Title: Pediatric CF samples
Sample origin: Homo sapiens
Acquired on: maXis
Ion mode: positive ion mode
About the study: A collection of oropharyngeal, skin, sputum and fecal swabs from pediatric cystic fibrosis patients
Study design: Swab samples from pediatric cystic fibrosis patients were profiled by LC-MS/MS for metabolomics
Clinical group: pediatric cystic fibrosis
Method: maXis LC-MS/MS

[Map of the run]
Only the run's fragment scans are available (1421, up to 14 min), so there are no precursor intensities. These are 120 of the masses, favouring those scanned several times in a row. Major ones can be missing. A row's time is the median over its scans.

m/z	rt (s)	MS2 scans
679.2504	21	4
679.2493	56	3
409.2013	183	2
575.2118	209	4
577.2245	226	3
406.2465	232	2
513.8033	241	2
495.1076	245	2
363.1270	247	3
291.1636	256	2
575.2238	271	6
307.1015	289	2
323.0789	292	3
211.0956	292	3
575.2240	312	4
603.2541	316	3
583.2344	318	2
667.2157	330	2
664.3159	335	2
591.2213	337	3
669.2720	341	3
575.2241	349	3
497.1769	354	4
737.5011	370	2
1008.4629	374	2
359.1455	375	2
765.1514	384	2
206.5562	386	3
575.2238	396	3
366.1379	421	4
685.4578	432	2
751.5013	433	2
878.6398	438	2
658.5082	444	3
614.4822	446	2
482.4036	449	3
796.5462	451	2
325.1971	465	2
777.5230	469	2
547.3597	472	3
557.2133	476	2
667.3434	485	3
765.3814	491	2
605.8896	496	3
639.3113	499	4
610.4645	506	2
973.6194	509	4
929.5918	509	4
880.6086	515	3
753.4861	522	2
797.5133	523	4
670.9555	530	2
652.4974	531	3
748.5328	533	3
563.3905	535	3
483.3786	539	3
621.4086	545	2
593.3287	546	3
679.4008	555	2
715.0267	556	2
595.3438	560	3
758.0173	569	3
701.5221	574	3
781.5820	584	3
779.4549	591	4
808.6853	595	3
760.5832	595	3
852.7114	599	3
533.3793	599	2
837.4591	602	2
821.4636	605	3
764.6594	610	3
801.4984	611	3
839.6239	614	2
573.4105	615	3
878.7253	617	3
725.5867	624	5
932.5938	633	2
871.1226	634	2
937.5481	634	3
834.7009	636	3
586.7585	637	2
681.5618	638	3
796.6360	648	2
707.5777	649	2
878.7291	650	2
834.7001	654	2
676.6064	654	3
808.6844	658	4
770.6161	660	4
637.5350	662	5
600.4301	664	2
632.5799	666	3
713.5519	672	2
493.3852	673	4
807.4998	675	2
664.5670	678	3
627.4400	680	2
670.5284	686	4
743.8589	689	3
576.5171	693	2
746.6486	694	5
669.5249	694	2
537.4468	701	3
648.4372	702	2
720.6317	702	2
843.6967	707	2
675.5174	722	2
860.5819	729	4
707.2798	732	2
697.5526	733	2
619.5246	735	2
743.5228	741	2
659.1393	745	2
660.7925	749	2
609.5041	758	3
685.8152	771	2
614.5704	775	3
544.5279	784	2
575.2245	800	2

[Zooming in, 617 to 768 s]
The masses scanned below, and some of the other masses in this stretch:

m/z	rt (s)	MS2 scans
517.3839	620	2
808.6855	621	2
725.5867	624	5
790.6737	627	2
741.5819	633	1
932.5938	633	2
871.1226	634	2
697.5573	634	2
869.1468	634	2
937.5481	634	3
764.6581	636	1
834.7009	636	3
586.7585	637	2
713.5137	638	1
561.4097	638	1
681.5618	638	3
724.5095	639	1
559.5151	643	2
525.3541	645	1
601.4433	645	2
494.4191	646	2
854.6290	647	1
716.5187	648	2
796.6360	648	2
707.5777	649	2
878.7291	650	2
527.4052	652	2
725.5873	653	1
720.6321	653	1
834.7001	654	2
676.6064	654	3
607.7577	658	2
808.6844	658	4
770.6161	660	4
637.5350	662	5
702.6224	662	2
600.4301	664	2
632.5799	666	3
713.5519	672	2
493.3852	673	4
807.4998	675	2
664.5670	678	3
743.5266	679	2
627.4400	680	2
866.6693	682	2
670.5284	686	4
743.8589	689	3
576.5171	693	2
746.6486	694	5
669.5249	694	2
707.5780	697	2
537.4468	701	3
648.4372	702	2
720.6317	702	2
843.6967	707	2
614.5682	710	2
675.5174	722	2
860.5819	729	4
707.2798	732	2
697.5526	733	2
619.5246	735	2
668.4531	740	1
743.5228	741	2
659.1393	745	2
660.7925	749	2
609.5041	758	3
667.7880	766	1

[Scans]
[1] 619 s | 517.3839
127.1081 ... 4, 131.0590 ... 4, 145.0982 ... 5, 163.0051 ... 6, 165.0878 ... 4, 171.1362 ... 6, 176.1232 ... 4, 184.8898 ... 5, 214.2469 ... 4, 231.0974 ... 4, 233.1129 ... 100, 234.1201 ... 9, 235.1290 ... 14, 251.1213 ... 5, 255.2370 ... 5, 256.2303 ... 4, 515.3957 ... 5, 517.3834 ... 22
Best ion formula, uncertain: C30H54NaO5+. Another ion of the same compound would help confirm this. Confidence 0.68.
Peak formulas, by exact mass: 517.3834 C30H54NaO5+ (precursor) | 235.1290 C12H20NaO3+ | 233.1129 C12H18NaO3+

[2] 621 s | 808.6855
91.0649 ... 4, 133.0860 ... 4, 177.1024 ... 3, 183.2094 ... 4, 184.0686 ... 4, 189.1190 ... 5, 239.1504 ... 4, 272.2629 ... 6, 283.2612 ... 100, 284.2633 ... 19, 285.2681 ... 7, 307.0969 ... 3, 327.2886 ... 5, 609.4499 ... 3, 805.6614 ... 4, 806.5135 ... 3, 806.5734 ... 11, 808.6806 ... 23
[M+NH4]+ of C45H90O10; a weak lead is CCCCCCCCCCCCCCCC(=O)OCCOCCOCCOCCOCCOCCOCCOCCOCCCCCCCCCCCCC or something close to it. A better scan would help confirm this. Confidence 0.70.
Peak formulas, by exact mass: 808.6806 C45H94NO10+ (precursor) | 327.2886 C20H39O3+ | 283.2612 C18H35O2+

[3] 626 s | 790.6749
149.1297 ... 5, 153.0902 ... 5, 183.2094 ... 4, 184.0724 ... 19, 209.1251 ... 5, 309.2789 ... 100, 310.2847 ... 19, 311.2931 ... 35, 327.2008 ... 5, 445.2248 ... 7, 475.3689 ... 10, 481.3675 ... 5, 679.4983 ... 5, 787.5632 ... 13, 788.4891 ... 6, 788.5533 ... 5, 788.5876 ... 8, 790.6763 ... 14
Best ion formula, uncertain: C45H92NO9+. A better scan would help confirm this. Confidence 0.71.
Peak formulas, by exact mass: 790.6763 C45H92NO9+ (precursor) | 327.2008 C14H31O8+ | 311.2931 C20H39O2+ | 309.2789 C20H37O2+ | 183.2094 C13H27+ | 153.0902 C9H13O2+

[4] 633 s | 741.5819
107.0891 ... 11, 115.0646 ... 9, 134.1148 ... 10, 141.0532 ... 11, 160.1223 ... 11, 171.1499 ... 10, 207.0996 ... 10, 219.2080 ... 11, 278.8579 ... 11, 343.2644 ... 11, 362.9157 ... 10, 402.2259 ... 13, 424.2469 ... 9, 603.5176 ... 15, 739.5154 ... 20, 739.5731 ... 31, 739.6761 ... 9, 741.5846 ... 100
Best ion formula, uncertain: C40H83N2NaO6P+. Another ion of the same compound would help confirm this.

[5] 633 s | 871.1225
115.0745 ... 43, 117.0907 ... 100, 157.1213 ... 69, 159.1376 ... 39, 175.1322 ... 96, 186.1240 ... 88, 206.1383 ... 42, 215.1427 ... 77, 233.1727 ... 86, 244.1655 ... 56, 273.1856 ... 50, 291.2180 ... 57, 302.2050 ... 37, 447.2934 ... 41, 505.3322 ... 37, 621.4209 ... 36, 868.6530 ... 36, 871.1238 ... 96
By mass alone: 159.1376 C9H19O2+, 117.0907 C6H13O2+.

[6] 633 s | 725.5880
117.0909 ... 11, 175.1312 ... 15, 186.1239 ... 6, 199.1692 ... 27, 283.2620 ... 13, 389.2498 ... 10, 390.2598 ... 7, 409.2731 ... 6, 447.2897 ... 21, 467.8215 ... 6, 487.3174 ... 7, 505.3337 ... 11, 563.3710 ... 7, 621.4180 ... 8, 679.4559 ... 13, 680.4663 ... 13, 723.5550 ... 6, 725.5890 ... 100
By mass alone: 117.0909 C6H13O2+.

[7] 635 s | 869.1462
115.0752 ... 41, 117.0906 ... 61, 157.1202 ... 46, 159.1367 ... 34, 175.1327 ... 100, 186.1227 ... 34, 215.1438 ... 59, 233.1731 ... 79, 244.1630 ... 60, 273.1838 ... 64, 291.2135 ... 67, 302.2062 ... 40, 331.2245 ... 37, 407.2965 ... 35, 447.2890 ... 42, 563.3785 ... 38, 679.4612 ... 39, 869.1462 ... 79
By mass alone: 117.0906 C6H13O2+, 115.0752 C6H11O2+.

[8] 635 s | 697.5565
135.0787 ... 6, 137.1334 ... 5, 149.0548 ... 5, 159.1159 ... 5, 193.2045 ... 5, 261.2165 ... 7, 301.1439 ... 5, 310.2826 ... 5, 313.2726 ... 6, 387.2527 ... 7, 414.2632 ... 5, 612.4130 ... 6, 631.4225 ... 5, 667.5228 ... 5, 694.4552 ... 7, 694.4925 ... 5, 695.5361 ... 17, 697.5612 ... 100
By mass alone: 159.1159 C12H15+.

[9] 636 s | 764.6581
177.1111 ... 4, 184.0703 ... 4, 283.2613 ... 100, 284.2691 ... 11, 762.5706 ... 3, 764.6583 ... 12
[M+NH4]+ of C43H86O9; a weak lead is CCCCCCCCCCCCCCCC(=O)OCCOCCOCCOCCOCCOCCOCCOCCCCCCCCCCCCC or something close to it. Confidence 0.51.
Peak formulas, by exact mass: 764.6583 C43H90NO9+ (precursor) | 283.2613 C18H35O2+

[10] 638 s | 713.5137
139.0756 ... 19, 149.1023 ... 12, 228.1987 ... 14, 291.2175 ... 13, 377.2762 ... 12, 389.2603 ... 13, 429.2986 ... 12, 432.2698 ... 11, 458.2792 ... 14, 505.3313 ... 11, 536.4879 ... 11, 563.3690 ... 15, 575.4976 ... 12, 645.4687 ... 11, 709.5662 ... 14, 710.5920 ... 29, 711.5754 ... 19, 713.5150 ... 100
Best ion formula, uncertain: C38H74NaO10+. Another ion of the same compound would help confirm this.

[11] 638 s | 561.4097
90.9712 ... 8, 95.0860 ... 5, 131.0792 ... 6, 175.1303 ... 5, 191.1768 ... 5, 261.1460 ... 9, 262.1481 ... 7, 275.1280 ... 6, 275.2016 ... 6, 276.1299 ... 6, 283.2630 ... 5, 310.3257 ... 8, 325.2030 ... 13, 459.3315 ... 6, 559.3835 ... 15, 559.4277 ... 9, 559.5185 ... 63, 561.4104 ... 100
Best ion formula, uncertain: C34H57O6+. A better scan would help confirm this.

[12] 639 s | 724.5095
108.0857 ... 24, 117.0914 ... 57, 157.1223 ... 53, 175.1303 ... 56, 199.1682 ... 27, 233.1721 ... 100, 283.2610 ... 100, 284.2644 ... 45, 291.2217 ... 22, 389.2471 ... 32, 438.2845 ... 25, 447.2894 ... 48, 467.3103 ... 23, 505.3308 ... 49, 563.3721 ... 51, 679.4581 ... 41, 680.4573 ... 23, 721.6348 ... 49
By mass alone: 157.1223 C9H17O2+, 117.0914 C6H13O2+.

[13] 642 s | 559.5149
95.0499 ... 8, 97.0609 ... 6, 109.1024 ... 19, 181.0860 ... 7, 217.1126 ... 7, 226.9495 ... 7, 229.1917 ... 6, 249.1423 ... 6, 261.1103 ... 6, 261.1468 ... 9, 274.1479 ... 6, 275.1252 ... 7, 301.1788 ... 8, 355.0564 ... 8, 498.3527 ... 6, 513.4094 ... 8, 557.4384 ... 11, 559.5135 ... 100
Ion formula C34H68N2NaO2+; adduct and structure open. Another ion of the same compound would help confirm this.

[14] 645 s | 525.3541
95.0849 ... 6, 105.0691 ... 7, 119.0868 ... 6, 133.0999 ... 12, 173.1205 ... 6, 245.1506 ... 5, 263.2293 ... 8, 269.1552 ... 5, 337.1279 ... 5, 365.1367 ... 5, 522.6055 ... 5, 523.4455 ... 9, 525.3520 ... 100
Best ion formula, uncertain: C31H50NaO5+. A better scan would help confirm this.

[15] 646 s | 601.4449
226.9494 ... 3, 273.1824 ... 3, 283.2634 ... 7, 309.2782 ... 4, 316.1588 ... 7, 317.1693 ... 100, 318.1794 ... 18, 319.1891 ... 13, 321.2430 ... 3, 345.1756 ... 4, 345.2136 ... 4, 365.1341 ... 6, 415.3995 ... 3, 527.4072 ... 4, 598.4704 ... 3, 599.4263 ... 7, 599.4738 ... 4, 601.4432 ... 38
Best ion formula, uncertain: C37H61O6+. Much of the strong signal is not assigned to this ion.

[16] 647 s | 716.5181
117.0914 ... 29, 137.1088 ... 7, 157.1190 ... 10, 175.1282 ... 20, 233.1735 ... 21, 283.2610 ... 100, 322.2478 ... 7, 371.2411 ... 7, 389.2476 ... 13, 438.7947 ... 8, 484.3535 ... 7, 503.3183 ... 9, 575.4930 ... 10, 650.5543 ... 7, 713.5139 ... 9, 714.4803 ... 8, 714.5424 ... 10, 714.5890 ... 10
Best ion formula, uncertain: C39H75NO8P+. Confidence 0.57.
Peak formulas, by exact mass: 484.3535 C27H51NO4P+ | 389.2476 C27H33O2+ | 283.2610 C18H35O2+ | 233.1735 C12H25O4+ | 117.0914 C6H13O2+

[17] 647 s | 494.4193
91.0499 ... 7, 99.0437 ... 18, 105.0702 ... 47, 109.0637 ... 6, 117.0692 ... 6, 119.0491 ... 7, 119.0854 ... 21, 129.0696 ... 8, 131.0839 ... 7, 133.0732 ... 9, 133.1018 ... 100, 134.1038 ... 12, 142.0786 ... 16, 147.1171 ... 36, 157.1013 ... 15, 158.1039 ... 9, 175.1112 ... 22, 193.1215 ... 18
Best ion formula, uncertain: C30H56NO4+. Another ion of the same compound would help confirm this. Confidence 0.74.
Peak formulas, by exact mass: 193.1215 C12H17O2+ | 175.1112 C12H15O+ | 157.1013 C12H13+ | 147.1171 C11H15+ | 133.1018 C10H13+ | 129.0696 C10H9+ | 119.0854 C9H11+ | 119.0491 C8H7O+ | 117.0692 C9H9+ | 109.0637 C7H9O+ | 105.0702 C8H9+ | 99.0437 C5H7O2+

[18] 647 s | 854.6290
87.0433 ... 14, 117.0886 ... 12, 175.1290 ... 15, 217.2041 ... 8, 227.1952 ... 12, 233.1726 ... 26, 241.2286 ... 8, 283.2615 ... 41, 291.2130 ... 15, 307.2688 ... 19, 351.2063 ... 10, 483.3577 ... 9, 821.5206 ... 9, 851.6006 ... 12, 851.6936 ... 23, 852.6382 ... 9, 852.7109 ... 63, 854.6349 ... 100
By mass alone: 87.0433 C4H7O2+.

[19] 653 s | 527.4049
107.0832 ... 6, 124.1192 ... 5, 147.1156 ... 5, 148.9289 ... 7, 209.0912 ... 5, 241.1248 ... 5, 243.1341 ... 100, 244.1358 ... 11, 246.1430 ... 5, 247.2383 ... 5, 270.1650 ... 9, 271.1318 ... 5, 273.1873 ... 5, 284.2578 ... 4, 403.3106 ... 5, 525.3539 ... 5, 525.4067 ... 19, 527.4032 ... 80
Best ion formula, uncertain: C32H56NaO4+. Another ion of the same compound would help confirm this. Confidence 0.61.
Peak formulas, by exact mass: 527.4032 C32H56NaO4+ (precursor) | 243.1341 C14H20NaO2+ | 147.1156 C11H15+

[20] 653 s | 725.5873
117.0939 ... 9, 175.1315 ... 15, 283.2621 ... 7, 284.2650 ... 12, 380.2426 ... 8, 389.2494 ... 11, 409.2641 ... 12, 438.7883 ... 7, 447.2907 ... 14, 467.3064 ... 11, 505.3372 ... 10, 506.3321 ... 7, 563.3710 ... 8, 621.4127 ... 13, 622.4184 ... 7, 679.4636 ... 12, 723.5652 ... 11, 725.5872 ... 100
Best ion formula, uncertain: C41H82NaO8+. Another ion of the same compound would help confirm this.

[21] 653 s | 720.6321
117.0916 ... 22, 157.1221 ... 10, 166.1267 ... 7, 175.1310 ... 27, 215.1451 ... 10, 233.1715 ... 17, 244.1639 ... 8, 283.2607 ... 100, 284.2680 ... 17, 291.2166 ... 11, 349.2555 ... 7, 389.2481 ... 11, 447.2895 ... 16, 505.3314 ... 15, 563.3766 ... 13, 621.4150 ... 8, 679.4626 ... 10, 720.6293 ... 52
Best ion formula, uncertain: C41H86NO8+. A better scan would help confirm this.

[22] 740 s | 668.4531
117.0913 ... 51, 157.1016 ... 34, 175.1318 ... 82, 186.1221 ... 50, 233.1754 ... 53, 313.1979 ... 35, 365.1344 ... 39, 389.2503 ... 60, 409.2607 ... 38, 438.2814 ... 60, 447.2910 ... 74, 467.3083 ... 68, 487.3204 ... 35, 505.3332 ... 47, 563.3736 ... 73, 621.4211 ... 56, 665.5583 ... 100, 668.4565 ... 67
By mass alone: 157.1016 C12H13+, 117.0913 C6H13O2+.

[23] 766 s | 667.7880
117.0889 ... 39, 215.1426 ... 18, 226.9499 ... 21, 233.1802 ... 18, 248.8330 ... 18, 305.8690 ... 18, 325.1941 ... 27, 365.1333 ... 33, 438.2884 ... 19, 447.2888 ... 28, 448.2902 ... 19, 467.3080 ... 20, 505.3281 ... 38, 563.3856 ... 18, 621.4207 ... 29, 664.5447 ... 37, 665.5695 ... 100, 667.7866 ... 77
No annotation.

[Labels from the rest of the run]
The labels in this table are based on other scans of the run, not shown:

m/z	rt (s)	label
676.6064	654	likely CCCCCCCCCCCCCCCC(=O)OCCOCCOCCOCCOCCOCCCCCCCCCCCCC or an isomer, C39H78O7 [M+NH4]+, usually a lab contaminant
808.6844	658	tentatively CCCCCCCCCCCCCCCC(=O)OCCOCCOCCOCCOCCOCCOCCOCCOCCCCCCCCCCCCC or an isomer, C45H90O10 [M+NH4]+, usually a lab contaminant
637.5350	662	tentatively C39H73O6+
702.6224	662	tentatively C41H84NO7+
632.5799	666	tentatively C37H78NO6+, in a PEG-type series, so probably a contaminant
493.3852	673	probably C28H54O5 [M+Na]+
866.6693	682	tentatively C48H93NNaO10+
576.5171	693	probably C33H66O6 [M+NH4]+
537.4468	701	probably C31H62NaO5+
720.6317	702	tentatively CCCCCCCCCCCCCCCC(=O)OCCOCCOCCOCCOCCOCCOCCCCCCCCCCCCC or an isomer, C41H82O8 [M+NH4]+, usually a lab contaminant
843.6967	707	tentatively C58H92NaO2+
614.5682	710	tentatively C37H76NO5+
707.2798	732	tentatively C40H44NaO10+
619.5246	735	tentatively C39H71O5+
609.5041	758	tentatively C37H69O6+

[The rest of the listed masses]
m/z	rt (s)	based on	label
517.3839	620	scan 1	tentatively C30H54NaO5+
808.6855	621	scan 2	tentatively CCCCCCCCCCCCCCCC(=O)OCCOCCOCCOCCOCCOCCOCCOCCOCCCCCCCCCCCCC or an isomer, C45H90O10 [M+NH4]+, usually a lab contaminant
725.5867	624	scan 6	unknown
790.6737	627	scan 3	tentatively C45H92NO9+
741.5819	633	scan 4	tentatively C40H83N2NaO6P+
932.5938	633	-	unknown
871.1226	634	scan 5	unknown
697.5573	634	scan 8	unknown
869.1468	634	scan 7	unknown
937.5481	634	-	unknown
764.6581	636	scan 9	tentatively CCCCCCCCCCCCCCCC(=O)OCCOCCOCCOCCOCCOCCOCCOCCCCCCCCCCCCC or an isomer, C43H86O9 [M+NH4]+, usually a lab contaminant
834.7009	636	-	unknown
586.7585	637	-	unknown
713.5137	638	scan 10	tentatively C38H74NaO10+
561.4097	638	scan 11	tentatively C34H57O6+
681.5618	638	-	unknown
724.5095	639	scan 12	unknown
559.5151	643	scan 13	probably C34H68N2NaO2+
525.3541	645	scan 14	tentatively C31H50NaO5+
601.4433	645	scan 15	tentatively C37H61O6+ (the spectrum may be mixed)
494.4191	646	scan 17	tentatively C30H56NO4+
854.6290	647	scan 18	unknown
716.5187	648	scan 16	tentatively C39H75NO8P+
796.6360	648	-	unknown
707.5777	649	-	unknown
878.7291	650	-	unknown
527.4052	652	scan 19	tentatively C32H56NaO4+
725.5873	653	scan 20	tentatively C41H82NaO8+
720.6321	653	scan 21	tentatively C41H86NO8+, in a PEG-type series, so probably a contaminant
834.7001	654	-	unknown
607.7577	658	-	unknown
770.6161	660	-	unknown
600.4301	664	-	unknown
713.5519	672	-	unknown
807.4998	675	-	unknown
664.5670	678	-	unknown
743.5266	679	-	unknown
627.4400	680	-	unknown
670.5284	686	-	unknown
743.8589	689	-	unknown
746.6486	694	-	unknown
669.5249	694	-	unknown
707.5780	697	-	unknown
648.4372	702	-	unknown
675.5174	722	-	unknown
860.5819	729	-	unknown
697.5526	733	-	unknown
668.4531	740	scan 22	unknown
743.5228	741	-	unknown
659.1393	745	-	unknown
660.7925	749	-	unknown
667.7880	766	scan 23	unknown